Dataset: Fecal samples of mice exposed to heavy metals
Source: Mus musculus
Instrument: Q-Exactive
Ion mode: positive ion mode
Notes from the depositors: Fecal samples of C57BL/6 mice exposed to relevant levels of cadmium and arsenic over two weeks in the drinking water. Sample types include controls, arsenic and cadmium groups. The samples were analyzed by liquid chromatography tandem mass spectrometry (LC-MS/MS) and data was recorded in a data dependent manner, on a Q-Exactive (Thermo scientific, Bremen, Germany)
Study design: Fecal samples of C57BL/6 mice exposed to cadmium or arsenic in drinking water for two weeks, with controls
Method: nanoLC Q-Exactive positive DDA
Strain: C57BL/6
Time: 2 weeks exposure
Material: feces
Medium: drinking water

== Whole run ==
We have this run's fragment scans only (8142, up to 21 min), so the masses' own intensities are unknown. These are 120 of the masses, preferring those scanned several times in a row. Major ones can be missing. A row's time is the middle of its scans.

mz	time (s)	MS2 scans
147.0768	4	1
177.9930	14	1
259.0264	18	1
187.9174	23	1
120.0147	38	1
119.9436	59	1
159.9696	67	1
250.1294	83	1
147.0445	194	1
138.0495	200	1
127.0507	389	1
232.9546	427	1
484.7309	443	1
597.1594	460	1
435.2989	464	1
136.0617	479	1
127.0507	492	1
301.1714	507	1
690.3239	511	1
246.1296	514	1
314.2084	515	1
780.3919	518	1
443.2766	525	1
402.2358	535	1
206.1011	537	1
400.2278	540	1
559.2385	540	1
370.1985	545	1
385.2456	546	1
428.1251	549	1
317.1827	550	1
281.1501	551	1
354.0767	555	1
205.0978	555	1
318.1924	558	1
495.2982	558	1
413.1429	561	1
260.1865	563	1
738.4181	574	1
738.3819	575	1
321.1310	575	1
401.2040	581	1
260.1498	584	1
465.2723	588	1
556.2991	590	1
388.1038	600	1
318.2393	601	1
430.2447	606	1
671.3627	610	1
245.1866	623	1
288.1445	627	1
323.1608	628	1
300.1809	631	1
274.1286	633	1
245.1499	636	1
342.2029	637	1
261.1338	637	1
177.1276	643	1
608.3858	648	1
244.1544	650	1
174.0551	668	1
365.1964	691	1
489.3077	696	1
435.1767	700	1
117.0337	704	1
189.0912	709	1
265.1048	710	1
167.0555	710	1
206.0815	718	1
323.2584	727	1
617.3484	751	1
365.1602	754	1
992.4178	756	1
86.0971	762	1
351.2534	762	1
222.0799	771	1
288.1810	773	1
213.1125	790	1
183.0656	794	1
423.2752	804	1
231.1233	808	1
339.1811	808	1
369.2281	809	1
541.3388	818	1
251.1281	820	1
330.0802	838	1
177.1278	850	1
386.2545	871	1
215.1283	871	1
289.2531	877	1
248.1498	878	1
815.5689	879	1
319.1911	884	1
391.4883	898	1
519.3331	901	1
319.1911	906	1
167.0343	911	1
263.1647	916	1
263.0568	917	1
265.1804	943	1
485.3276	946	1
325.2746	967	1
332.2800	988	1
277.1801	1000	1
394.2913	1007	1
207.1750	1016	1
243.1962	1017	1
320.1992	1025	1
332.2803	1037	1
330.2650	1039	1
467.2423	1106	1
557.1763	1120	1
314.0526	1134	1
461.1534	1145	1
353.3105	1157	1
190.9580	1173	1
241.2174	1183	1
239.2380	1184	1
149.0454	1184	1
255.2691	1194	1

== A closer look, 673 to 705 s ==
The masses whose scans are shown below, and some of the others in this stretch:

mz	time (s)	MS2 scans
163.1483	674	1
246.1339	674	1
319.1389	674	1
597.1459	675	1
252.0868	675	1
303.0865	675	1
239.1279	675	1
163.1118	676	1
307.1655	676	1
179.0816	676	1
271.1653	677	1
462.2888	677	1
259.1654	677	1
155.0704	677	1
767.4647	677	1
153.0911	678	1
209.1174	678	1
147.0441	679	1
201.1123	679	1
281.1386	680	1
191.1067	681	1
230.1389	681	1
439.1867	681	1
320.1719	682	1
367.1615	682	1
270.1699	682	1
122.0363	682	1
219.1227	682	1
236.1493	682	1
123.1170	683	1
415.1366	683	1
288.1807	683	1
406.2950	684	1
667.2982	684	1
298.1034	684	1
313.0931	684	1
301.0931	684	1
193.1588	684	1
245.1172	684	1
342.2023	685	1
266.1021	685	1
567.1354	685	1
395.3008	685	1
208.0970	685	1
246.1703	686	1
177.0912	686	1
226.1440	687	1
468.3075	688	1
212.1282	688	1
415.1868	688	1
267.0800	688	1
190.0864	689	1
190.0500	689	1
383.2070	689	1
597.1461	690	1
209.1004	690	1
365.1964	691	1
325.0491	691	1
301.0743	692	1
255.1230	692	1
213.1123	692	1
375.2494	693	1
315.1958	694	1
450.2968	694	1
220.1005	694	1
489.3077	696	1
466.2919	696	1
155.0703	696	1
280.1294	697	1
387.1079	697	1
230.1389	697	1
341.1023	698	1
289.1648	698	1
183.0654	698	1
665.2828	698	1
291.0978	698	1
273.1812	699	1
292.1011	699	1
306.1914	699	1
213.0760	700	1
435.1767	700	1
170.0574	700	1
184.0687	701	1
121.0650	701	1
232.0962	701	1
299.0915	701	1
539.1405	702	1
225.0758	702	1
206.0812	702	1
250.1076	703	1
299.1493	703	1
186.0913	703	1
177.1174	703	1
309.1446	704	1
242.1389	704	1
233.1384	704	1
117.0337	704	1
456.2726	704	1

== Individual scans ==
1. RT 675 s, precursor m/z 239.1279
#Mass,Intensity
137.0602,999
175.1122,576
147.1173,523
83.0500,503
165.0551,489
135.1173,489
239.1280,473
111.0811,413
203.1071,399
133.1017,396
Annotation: C13H19O4+ fits the precursor's mass; [M+H]+ of C13H18O4. Structure not assigned.
Peak assignments: 239.1280 C13H19O4+ (precursor); 203.1071 C13H15O2+ loss of 2 H2O; 175.1122 C12H15O+ loss of CH2O2 + H2O; 165.0551 C9H9O3+ loss of C4H10O; 147.1173 C11H15+ loss of C2H4O4; 137.0602 C8H9O2+; 135.1173 C10H15+; 133.1017 C10H13+; 111.0811 C7H11O+; 83.0500 C5H7O+

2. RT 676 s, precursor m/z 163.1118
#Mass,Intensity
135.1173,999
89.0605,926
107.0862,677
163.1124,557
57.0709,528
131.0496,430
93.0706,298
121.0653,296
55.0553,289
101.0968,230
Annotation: Composition C11H15O+; not identified further. May be an in-source fragment.
Peak assignments: 163.1124 C11H15O+ (precursor); 135.1173 C10H15+ loss of CO; 121.0653 C8H9O+ loss of C3H6; 107.0862 C8H11+ loss of C3H4O; 93.0706 C7H9+ loss of C4H6O; 57.0709 C4H9+; 55.0553 C4H7+

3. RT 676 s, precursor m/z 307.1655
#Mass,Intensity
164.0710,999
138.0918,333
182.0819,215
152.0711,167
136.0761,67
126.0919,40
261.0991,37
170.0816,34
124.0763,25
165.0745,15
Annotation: Composition C16H23N2O4+; not identified further.
Peak assignments: 182.0819 C9H12NO3+; 164.0710 C9H10NO2+; 152.0711 C8H10NO2+; 138.0918 C8H12NO+; 136.0761 C8H10NO+; 126.0919 C7H12NO+

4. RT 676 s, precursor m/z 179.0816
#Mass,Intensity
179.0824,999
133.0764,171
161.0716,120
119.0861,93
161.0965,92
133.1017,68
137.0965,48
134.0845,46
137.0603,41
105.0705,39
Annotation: Composition C9H11N2O2+; not identified further.
Peak assignments: 179.0824 C9H11N2O2+ (precursor); 161.0716 C9H9N2O+ loss of H2O; 137.0603 C8H9O2+ loss of CH2N2; 134.0845 C8H10N2+•; 133.0764 C8H9N2+ loss of CH2O2; 105.0705 C8H9+ loss of CH2N2O2

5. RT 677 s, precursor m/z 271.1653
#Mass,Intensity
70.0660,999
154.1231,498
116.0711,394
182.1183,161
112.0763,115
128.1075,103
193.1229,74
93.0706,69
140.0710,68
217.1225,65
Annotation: Ion C13H23N2O4+, likely [M+H]+ of C13H22N2O4; structure open. Class: Carboxylic acids and derivatives.
Peak assignments: 193.1229 C12H17O2+ loss of CH6N2O2; 182.1183 C10H16NO2+ loss of C3H7NO2; 154.1231 C9H16NO+; 140.0710 C7H10NO2+; 128.1075 C7H14NO+; 116.0711 C5H10NO2+; 112.0763 C6H10NO+; 93.0706 C7H9+; 70.0660 C4H8N+

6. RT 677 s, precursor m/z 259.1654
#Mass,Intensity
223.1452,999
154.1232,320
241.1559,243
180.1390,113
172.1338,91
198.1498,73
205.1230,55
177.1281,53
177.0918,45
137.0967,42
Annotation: Ion C12H23N2O4+, likely [M+H]+ of C12H22N2O4; structure open. Class: Fatty Acyls.
Peak assignments: 241.1559 C12H21N2O3+ loss of H2O; 223.1452 C12H19N2O2+ loss of 2 H2O; 198.1498 C11H20NO2+ loss of CH3NO2; 180.1390 C11H18NO+ loss of CH5NO3; 177.0918 C11H13O2+; 172.1338 C9H18NO2+ loss of C3H5NO2; 154.1232 C9H16NO+; 137.0967 C9H13O+

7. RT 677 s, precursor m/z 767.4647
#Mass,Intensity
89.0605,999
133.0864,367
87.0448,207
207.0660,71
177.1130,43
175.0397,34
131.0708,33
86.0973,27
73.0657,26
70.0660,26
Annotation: [M+H]+ of C34H70O18, probably HO-PEG17-OH, OCCOCCOCCOCCOCCOCCOCCOCCOCCOCCOCCOCCOCCOCCOCCOCCOCCO. Class: Organooxygen compounds.
Ranked candidates for C34H70O18 [M+H]+: HO-PEG17-OH, OCCOCCOCCOCCOCCOCCOCCOCCOCCOCCOCCOCCOCCOCCOCCOCCOCCO 0.79; something else 0.21
Peak assignments: 207.0660 C11H11O4+; 177.1130 C8H17O4+; 133.0864 C6H13O3+; 89.0605 C4H9O2+; 87.0448 C4H7O2+

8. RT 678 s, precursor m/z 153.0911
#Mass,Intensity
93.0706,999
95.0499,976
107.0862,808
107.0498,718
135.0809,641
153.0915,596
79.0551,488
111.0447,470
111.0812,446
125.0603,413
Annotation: Composition C9H13O2+; not identified further. May be an in-source fragment.
Peak assignments: 153.0915 C9H13O2+ (precursor); 135.0809 C9H11O+ loss of H2O; 125.0603 C7H9O2+ loss of C2H4; 111.0812 C7H11O+ loss of C2H2O; 111.0447 C6H7O2+ loss of C3H6; 107.0862 C8H11+ loss of CH2O2; 107.0498 C7H7O+ loss of C2H6O; 95.0499 C6H7O+ loss of C3H6O; 93.0706 C7H9+ loss of C2H4O2; 79.0551 C6H7+ loss of C3H6O2

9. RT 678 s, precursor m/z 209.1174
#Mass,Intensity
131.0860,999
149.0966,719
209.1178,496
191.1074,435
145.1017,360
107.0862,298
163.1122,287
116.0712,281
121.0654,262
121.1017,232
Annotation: The ion is best explained as C12H17O3+.
Peak assignments: 209.1178 C12H17O3+ (precursor); 191.1074 C12H15O2+ loss of H2O; 163.1122 C11H15O+ loss of CH2O2; 149.0966 C10H13O+ loss of C2H4O2; 145.1017 C11H13+ loss of CH2O2 + H2O; 131.0860 C10H11+ loss of C2H6O3; 121.1017 C9H13+ loss of C3H4O3; 121.0654 C8H9O+ loss of C4H8O2; 107.0862 C8H11+

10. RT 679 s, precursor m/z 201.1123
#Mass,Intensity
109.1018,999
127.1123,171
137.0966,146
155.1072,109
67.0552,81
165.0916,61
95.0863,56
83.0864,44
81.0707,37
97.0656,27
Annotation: Composition C10H17O4+; not identified further. May be an in-source fragment.
Peak assignments: 165.0916 C10H13O2+ loss of 2 H2O; 155.1072 C9H15O2+ loss of CH2O2; 137.0966 C9H13O+ loss of CH2O2 + H2O; 127.1123 C8H15O+ loss of C2H2O3; 109.1018 C8H13+ loss of C2H4O4; 95.0863 C7H11+; 83.0864 C6H11+; 67.0552 C5H7+

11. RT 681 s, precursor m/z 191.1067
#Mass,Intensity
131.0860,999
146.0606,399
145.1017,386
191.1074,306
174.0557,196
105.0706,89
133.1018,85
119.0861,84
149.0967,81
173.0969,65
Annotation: Composition C12H15O2+; not identified further.
Peak assignments: 191.1074 C12H15O2+ (precursor); 173.0969 C12H13O+ loss of H2O; 149.0967 C10H13O+ loss of C2H2O; 145.1017 C11H13+ loss of CH2O2; 133.1018 C10H13+ loss of C2H2O2; 131.0860 C10H11+ loss of C2H4O2; 119.0861 C9H11+ loss of C3H4O2; 105.0706 C8H9+ loss of C4H6O2

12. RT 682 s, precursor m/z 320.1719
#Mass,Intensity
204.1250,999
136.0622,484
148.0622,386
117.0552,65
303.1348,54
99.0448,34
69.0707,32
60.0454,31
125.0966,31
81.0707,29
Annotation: Ion C15H22N5O3+, likely [M+H]+ of C15H21N5O3; structure open.
Peak assignments: 204.1250 C10H14N5+; 148.0622 C6H6N5+; 136.0622 C5H6N5+; 117.0552 C5H9O3+

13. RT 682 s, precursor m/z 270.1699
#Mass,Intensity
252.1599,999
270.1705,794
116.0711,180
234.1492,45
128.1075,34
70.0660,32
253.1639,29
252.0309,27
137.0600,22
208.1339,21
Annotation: Composition C14H24NO4+; not identified further.
Peak assignments: 270.1705 C14H24NO4+ (precursor); 252.1599 C14H22NO3+ loss of H2O; 234.1492 C14H20NO2+ loss of 2 H2O; 116.0711 C5H10NO2+

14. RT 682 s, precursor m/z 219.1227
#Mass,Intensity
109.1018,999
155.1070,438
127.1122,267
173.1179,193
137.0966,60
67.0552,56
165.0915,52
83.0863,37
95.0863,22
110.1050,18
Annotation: Ion C10H19O5+, likely [M+H]+ of C10H18O5; structure open.
Ranked candidates for C10H18O5 [M+H]+: 2-Hydroxydecanedioic acid, O=C(O)CCCCCCCC(O)C(=O)O 0.44; something else 0.56
Peak assignments: 173.1179 C9H17O3+ loss of CH2O2; 165.0915 C10H13O2+ loss of 3 H2O; 155.1070 C9H15O2+ loss of CH2O2 + H2O; 137.0966 C9H13O+; 127.1122 C8H15O+ loss of C2H4O4; 109.1018 C8H13+; 67.0552 C5H7+

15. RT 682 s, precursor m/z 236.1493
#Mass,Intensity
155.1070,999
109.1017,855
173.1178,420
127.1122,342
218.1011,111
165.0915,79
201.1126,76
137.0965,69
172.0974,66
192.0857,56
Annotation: Elutes with scan 14, and together they fit one molecule, C10H18O5, as [M+H]+ there and [M+NH4]+ here. [M+NH4]+ of C10H18O5; best candidate, uncertain: 2-Hydroxydecanedioic acid, O=C(O)CCCCCCCC(O)C(=O)O.
Ranked candidates for C10H18O5 [M+NH4]+: 2-Hydroxydecanedioic acid, O=C(O)CCCCCCCC(O)C(=O)O 0.51; something else 0.49
Peak assignments: 201.1126 C10H17O4+ loss of H2O + NH3; 173.1178 C9H17O3+ loss of CH5NO2; 172.0974 C8H14NO3+; 165.0915 C10H13O2+; 155.1070 C9H15O2+; 137.0965 C9H13O+; 127.1122 C8H15O+; 109.1017 C8H13+

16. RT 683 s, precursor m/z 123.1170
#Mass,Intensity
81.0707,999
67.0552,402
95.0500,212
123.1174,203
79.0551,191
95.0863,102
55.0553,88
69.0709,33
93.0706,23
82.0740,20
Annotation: Composition C9H15+; not identified further.
Peak assignments: 123.1174 C9H15+ (precursor); 95.0863 C7H11+ loss of C2H4; 81.0707 C6H9+ loss of C3H6; 79.0551 C6H7+ loss of C3H8; 67.0552 C5H7+ loss of C4H8; 55.0553 C4H7+ loss of C5H8

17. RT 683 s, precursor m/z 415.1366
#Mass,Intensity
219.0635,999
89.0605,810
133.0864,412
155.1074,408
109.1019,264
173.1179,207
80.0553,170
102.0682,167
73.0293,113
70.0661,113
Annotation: Low-mass fragments fit 155.1074 C9H15O2+, 109.1019 C8H13+, 89.0605 C4H9O2+, 73.0293 C3H5O2+, 70.0661 C4H8N+.

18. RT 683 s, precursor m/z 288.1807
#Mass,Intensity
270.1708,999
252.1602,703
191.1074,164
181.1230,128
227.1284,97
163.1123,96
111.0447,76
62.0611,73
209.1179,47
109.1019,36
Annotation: Ion C14H26NO5+, likely [M+H]+ of C14H25NO5; structure open.
Ranked candidates for C14H25NO5 [M+H]+: O=C(O)CCCCCCCC(=O)CCC(=O)NCCO 0.16; something else 0.84
Peak assignments: 270.1708 C14H24NO4+ loss of H2O; 252.1602 C14H22NO3+ loss of 2 H2O; 227.1284 C12H19O4+ loss of C2H7NO; 209.1179 C12H17O3+; 191.1074 C12H15O2+; 181.1230 C11H17O2+; 163.1123 C11H15O+; 111.0447 C6H7O2+; 62.0611 C2H8NO+

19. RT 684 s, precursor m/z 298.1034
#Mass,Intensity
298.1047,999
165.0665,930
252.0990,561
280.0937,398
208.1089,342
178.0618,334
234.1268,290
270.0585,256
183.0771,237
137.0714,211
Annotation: Losses from the precursor: H2O to 280.0937, CH2O2 to 252.0990. Candidate ion formulas, none certain: C12H16N3O6+, score 0.82. If right, neutral C12H15N3O6, [M+H]+. If C12H16N3O6+: fragment formulas: 280.0937 C12H14N3O5+, 252.0990 C11H14N3O4+, 208.1089 C10H14N3O2+, 183.0771 C8H11N2O3+, 178.0618 C8H8N3O2+, 165.0665 C8H9N2O2+, 137.0714 C7H9N2O+.

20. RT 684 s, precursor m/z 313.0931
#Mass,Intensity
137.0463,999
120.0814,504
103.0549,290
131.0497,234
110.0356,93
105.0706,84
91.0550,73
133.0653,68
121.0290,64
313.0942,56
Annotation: Low-mass fragments fit 120.0814 C8H10N+, 110.0356 C4H4N3O+, 105.0706 C8H9+, 103.0549 C8H7+, 91.0550 C7H7+.

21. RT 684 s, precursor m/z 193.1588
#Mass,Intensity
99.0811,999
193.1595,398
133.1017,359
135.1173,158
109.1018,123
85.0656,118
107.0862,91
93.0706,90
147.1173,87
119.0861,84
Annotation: Composition C13H21O+; not identified further.
Peak assignments: 193.1595 C13H21O+ (precursor); 147.1173 C11H15+ loss of C2H6O; 135.1173 C10H15+ loss of C3H6O; 133.1017 C10H13+ loss of C3H8O; 119.0861 C9H11+ loss of C4H10O; 109.1018 C8H13+ loss of C5H8O; 107.0862 C8H11+ loss of C5H10O; 99.0811 C6H11O+ loss of C7H10; 93.0706 C7H9+; 85.0656 C5H9O+

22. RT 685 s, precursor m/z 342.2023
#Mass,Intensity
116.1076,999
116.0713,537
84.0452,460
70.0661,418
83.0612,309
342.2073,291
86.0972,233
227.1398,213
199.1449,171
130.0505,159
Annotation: Ion C16H28N3O5+, likely [M+H]+ of C16H27N3O5; structure open. This scan alone may not settle the call.
Peak assignments: 342.2073 C16H28N3O5+ (precursor); 227.1398 C11H19N2O3+; 199.1449 C10H19N2O2+; 130.0505 C5H8NO3+; 116.1076 C6H14NO+; 116.0713 C5H10NO2+; 86.0972 C5H12N+; 84.0452 C4H6NO+; 83.0612 C4H7N2+; 70.0661 C4H8N+

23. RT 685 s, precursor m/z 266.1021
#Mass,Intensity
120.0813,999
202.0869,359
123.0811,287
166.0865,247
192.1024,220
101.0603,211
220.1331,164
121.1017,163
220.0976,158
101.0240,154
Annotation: Tentatively N-succinyl-phenylalanine, O=C(O)CCC(=O)NC(Cc1ccccc1)C(=O)O or a related isomer (C13H15NO5, [M+H]+). Class: Carboxylic acids and derivatives.
Ranked candidates for C13H15NO5 [M+H]+: N-succinyl-phenylalanine, O=C(O)CCC(=O)NC(Cc1ccccc1)C(=O)O 0.35; something else 0.65
Peak assignments: 220.0976 C12H14NO3+ loss of CH2O2; 202.0869 C12H12NO2+ loss of CH2O2 + H2O; 192.1024 C11H14NO2+ loss of C2H2O3; 166.0865 C9H12NO2+; 123.0811 C8H11O+; 121.1017 C9H13+; 120.0813 C8H10N+; 101.0603 C5H9O2+; 101.0240 C4H5O3+

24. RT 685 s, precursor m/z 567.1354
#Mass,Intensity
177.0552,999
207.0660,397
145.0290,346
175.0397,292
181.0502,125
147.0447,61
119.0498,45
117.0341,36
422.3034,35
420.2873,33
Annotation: Tentative composition C25H27O15+.
Ranked candidates for C25H26O15 [M+H]+: COc1cc(C=CC(=O)OC(C(=O)O)C(O)C(O)C(OC(=O)c2cc(OC)c(O)c(OC)c2)C(=O)O)ccc1O (in silico) 0.13; something else 0.87
Peak assignments: 207.0660 C11H11O4+; 181.0502 C9H9O4+; 177.0552 C10H9O3+; 175.0397 C10H7O3+; 147.0447 C9H7O2+; 145.0290 C9H5O2+; 119.0498 C8H7O+

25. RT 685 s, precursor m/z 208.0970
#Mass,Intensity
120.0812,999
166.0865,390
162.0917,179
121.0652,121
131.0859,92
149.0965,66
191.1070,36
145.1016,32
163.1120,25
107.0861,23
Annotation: [M+H]+ of C11H13NO3, probably N-acetylphenylalanine, CC(=O)NC(Cc1ccccc1)C(=O)O.
Ranked candidates for C11H13NO3 [M+H]+: N-acetylphenylalanine, CC(=O)NC(Cc1ccccc1)C(=O)O 0.80; something else 0.20
Peak assignments: 166.0865 C9H12NO2+ loss of C2H2O; 162.0917 C10H12NO+ loss of CH2O2; 149.0965 C10H13O+ loss of CHNO2; 131.0859 C10H11+ loss of CH3NO3; 121.0652 C8H9O+ loss of C3H5NO2; 120.0812 C8H10N+ phenylalanine immonium

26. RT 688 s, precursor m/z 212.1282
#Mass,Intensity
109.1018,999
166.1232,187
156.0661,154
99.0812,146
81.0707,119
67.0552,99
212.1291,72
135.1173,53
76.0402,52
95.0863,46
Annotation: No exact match. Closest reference: FA 9:2 ([M+H]+ 155.1067), shifted by +57.0215 (+C2H3NO). (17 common, 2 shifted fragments) Likely C11H17NO3, observed as [M+H]+. Treat the relationship as a lead only.
Peak assignments: 212.1291 C11H18NO3+ (precursor); 166.1232 C10H16NO+ loss of CH2O2; 156.0661 C7H10NO3+ loss of C4H8; 109.1018 C8H13+; 99.0812 C6H11O+; 95.0863 C7H11+; 81.0707 C6H9+; 67.0552 C5H7+

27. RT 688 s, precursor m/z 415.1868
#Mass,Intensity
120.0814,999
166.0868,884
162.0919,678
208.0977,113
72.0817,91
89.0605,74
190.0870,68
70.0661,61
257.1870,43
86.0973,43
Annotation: Elutes with scan 25, and the two masses fit one molecule, C11H13NO3, as [M+H]+ there and [2M+H]+ here. That would make the ion C22H27N2O6+.
Peak assignments: 208.0977 C11H14NO3+; 190.0870 C11H12NO2+; 166.0868 C9H12NO2+; 162.0919 C10H12NO+; 120.0814 C8H10N+; 86.0973 C5H12N+; 72.0817 C4H10N+; 70.0661 C4H8N+

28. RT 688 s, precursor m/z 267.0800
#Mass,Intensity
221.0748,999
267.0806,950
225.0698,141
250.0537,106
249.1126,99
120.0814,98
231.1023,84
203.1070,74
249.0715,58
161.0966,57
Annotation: Tentative composition C12H15N2O3S+.
Peak assignments: 267.0806 C12H15N2O3S+ (precursor); 250.0537 C12H12NO3S+ loss of NH3; 249.0715 C12H13N2O2S+ loss of H2O; 225.0698 C10H13N2O2S+ loss of C2H2O; 221.0748 C11H13N2OS+ loss of CH2O2; 161.0966 C11H13O+; 120.0814 C8H10N+

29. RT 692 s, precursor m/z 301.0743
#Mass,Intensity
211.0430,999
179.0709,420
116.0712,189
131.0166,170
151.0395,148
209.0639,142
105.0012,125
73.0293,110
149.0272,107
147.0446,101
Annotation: Ion C13H17O6S+, likely [M+H]+ of C13H16O6S; structure open.
Ranked candidates for C13H16O6S [M+H]+: COc1cc(C(=O)CCSCC(O)C(=O)O)ccc1O (in silico) 0.22; something else 0.78
Peak assignments: 211.0430 C10H11O3S+ loss of C3H6O3; 209.0639 C11H13O2S+ loss of C2H4O4; 179.0709 C10H11O3+; 151.0395 C8H7O3+; 149.0272 C5H9O3S+; 147.0446 C9H7O2+; 131.0166 C5H7O2S+; 105.0012 C3H5O2S+; 73.0293 C3H5O2+

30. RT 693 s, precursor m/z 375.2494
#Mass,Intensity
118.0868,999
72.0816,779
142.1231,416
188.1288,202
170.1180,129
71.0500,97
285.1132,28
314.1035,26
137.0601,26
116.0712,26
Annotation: Tentative composition C18H35N2O6+. Class: Carboxylic acids and derivatives.
Peak assignments: 188.1288 C9H18NO3+; 170.1180 C9H16NO2+; 142.1231 C8H16NO+; 118.0868 C5H12NO2+; 72.0816 C4H10N+; 71.0500 C4H7O+

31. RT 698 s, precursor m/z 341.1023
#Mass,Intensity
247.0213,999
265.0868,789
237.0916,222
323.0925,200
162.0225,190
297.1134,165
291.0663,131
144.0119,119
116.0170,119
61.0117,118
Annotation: Ion C19H17O6+, likely [M+H]+ of C19H16O6; structure open.

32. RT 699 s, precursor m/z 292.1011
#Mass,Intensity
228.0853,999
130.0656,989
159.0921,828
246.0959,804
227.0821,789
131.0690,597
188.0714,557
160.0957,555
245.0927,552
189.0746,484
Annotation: Composition C14H15N2O5+; not identified further. The selected precursor is its M+1 isotope peak.

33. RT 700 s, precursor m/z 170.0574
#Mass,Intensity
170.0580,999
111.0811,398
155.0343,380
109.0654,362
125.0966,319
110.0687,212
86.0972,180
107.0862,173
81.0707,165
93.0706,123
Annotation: Low-mass fragments fit 109.0654 C7H9O+, 93.0706 C7H9+, 86.0972 C5H12N+.

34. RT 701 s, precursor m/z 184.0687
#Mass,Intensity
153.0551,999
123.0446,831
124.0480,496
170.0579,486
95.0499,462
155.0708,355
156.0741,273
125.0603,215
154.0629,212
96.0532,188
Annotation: Ion C9H11O4+, likely [M+H]+ of C9H10O4; structure open. The selected precursor is its M+1 isotope peak.

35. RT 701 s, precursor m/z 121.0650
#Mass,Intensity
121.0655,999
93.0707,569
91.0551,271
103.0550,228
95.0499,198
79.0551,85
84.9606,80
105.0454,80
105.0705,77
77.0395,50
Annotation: Composition C8H9O+; not identified further. Class: Benzene and substituted derivatives.
Peak assignments: 121.0655 C8H9O+ (precursor); 103.0550 C8H7+ loss of H2O; 95.0499 C6H7O+ loss of C2H2; 93.0707 C7H9+ loss of CO; 91.0551 C7H7+ loss of CH2O; 79.0551 C6H7+ loss of C2H2O; 77.0395 C6H5+ loss of C2H4O

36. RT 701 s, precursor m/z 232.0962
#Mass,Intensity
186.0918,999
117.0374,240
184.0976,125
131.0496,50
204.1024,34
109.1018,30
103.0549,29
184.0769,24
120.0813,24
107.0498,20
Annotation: Composition C13H14NO3+; not identified further. Class: Carboxylic acids and derivatives.
Ranked candidates for C13H13NO3 [M+H]+: 2-(furan-2-ylamino)-3-phenylpropanoic acid, O=C(O)C(Cc1ccccc1)Nc1ccco1 0.08; O=C(O)C(Cc1ccccc1)N1CC=CC1=O (in silico) 0.04; something else 0.88
Peak assignments: 186.0918 C12H12NO+ loss of CH2O2; 131.0496 C9H7O+

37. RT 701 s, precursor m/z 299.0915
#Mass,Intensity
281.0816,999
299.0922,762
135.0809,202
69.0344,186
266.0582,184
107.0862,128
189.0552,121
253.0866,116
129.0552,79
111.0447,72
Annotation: Tentative composition C17H15O5+.
Peak assignments: 299.0922 C17H15O5+ (precursor); 281.0816 C17H13O4+ loss of H2O; 266.0582 C16H10O4+•; 253.0866 C16H13O3+ loss of CH2O2; 189.0552 C11H9O3+; 135.0809 C9H11O+; 129.0552 C6H9O3+; 111.0447 C6H7O2+; 69.0344 C4H5O+

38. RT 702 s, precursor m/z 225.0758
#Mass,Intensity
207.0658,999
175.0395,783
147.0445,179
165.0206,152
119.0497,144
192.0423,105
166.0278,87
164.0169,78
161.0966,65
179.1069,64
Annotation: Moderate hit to Sinapic acid, COc1cc(C=CC(=O)O)cc(OC)c1O; C11H12O5 as [M+H]+. The formula is firmer than the structure.
Peak assignments: 207.0658 C11H11O4+ loss of H2O; 192.0423 C10H8O4+•; 175.0395 C10H7O3+; 147.0445 C9H7O2+ loss of C2H6O3; 119.0497 C8H7O+

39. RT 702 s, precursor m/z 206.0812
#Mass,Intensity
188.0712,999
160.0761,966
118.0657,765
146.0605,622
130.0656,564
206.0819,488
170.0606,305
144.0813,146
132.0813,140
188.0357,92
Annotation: Level 2: Indolelactic acid | C11H11NO3 | [M+H]+ | O=C(O)C(O)Cc1c[nH]c2ccccc12. (Indoles and derivatives).
Peak assignments: 206.0819 C11H12NO3+ (precursor); 188.0712 C11H10NO2+ loss of H2O; 170.0606 C11H8NO+ loss of 2 H2O; 160.0761 C10H10NO+ loss of CH2O2; 146.0605 C9H8NO+ loss of C2H4O2; 144.0813 C10H10N+ loss of CH2O3; 132.0813 C9H10N+ loss of C2H2O3; 130.0656 C9H8N+ indolylmethyl (quinolinium); 118.0657 C8H8N+ loss of C3H4O3

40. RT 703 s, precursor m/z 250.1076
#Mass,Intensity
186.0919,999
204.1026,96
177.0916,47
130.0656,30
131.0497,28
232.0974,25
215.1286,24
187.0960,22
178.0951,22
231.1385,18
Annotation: Tentative composition C13H16NO4+.
Peak assignments: 204.1026 C12H14NO2+ loss of CH2O2; 186.0919 C12H12NO+ loss of CH2O2 + H2O; 177.0916 C11H13O2+ loss of C2H3NO2

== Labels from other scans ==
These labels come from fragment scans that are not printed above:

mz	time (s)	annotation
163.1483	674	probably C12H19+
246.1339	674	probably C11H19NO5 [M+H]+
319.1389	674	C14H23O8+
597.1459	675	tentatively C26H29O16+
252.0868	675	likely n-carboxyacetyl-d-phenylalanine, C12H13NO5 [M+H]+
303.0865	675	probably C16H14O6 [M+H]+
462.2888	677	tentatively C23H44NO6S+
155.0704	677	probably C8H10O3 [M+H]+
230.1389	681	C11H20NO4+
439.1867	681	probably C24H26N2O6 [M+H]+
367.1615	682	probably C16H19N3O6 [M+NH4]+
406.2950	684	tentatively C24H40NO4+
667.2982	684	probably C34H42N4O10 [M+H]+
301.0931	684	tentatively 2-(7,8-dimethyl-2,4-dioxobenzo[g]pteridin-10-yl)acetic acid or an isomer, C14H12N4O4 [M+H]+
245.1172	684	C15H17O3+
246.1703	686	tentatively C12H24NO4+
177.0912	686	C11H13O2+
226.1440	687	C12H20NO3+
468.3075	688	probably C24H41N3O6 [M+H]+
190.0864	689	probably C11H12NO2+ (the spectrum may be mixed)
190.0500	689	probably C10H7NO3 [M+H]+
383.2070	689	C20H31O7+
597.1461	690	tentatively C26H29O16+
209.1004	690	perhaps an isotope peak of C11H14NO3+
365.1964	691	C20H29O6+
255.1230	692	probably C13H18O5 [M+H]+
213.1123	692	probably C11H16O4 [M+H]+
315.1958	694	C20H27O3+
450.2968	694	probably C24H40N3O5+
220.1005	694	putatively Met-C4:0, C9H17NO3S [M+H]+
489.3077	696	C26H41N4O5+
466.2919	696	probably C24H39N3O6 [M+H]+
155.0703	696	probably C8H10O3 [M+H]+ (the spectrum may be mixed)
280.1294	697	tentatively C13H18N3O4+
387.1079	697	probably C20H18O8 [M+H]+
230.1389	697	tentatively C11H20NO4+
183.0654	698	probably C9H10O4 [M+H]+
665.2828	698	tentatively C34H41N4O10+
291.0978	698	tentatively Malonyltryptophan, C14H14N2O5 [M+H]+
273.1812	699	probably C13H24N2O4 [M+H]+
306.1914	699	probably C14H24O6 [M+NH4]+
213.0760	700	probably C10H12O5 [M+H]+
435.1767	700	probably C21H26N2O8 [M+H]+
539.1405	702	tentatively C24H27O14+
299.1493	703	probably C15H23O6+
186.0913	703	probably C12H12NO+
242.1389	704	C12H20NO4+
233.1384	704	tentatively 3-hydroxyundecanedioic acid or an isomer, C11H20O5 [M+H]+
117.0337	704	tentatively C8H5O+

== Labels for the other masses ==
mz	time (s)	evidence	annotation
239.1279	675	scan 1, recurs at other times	probably C13H18O4 [M+H]+ (perhaps background, or a peak's tail)
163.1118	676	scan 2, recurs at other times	C11H15O+ (perhaps background, or a peak's tail)
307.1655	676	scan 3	C16H23N2O4+
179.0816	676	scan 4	C9H11N2O2+
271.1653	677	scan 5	probably C13H22N2O4 [M+H]+
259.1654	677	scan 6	probably C12H22N2O4 [M+H]+
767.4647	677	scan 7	likely HO-PEG17-OH, C34H70O18 [M+H]+, usually a lab contaminant
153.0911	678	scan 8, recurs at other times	C9H13O2+ (perhaps background, or a peak's tail)
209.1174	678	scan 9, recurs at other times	C12H17O3+ (perhaps background, or a peak's tail)
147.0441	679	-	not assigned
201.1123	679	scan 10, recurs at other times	C10H17O4+ (perhaps background, or a peak's tail)
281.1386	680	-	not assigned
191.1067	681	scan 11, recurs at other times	C12H15O2+ (perhaps background, or a peak's tail)
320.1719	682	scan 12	probably C15H21N5O3 [M+H]+
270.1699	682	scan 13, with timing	probably [M+H-H2O]+ of the molecule that gives 288.1807 (C14H25NO5)
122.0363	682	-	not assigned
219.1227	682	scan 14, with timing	probably [M+H]+ of the molecule that gives 236.1493 (tentatively 2-Hydroxydecanedioic acid)
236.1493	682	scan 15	tentatively 2-Hydroxydecanedioic acid, C10H18O5 [M+NH4]+
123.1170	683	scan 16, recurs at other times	C9H15+ (perhaps background, or a peak's tail)
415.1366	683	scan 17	not assigned
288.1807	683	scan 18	probably C14H25NO5 [M+H]+
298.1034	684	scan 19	not assigned
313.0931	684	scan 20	not assigned
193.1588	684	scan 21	C13H21O+
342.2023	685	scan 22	probably C16H27N3O5 [M+H]+
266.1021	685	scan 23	tentatively N-succinyl-phenylalanine or an isomer, C13H15NO5 [M+H]+
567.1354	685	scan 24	tentatively C25H27O15+
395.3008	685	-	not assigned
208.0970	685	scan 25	likely N-acetylphenylalanine, C11H13NO3 [M+H]+
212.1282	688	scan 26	probably C11H17NO3 [M+H]+
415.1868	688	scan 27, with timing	probably [2M+H]+ of the molecule that gives 208.0970 (likely N-acetylphenylalanine)
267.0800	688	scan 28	tentatively C12H15N2O3S+
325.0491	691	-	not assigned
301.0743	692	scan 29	probably C13H16O6S [M+H]+
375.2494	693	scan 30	tentatively C18H35N2O6+
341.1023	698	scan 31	probably C19H16O6 [M+H]+
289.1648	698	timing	probably [M+H]+ of the molecule that gives 306.1914 (C14H24O6)
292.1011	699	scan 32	perhaps an isotope peak of C14H15N2O5+
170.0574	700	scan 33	not assigned
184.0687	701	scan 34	perhaps an isotope peak of C9H11O4+
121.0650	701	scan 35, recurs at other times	C8H9O+ (perhaps background, or a peak's tail)
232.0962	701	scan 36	C13H14NO3+
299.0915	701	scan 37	tentatively C17H15O5+
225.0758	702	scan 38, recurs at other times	tentatively Sinapic acid or an isomer, C11H12O5 [M+H]+ (perhaps background, or a peak's tail)
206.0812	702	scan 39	putatively Indolelactic acid, C11H11NO3 [M+H]+
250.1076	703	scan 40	tentatively C13H16NO4+
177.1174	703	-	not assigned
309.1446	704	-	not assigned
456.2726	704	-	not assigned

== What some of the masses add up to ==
- At 682 s, 2 masses probably come from one molecule, tentatively 2-Hydroxydecanedioic acid (C10H18O5): 236.1493 [M+NH4]+ and 219.1227 [M+H]+.
- At 683 s, 2 masses probably come from one molecule, C14H25NO5: 288.1807 [M+H]+ and 270.1699 [M+H-H2O]+.
- At 685 s, 2 masses probably come from one molecule, likely N-acetylphenylalanine (C11H13NO3): 208.0970 [M+H]+ and 415.1868 [2M+H]+.
- At 699 s, 2 masses probably come from one molecule, C14H24O6: 306.1914 [M+NH4]+ and 289.1648 [M+H]+.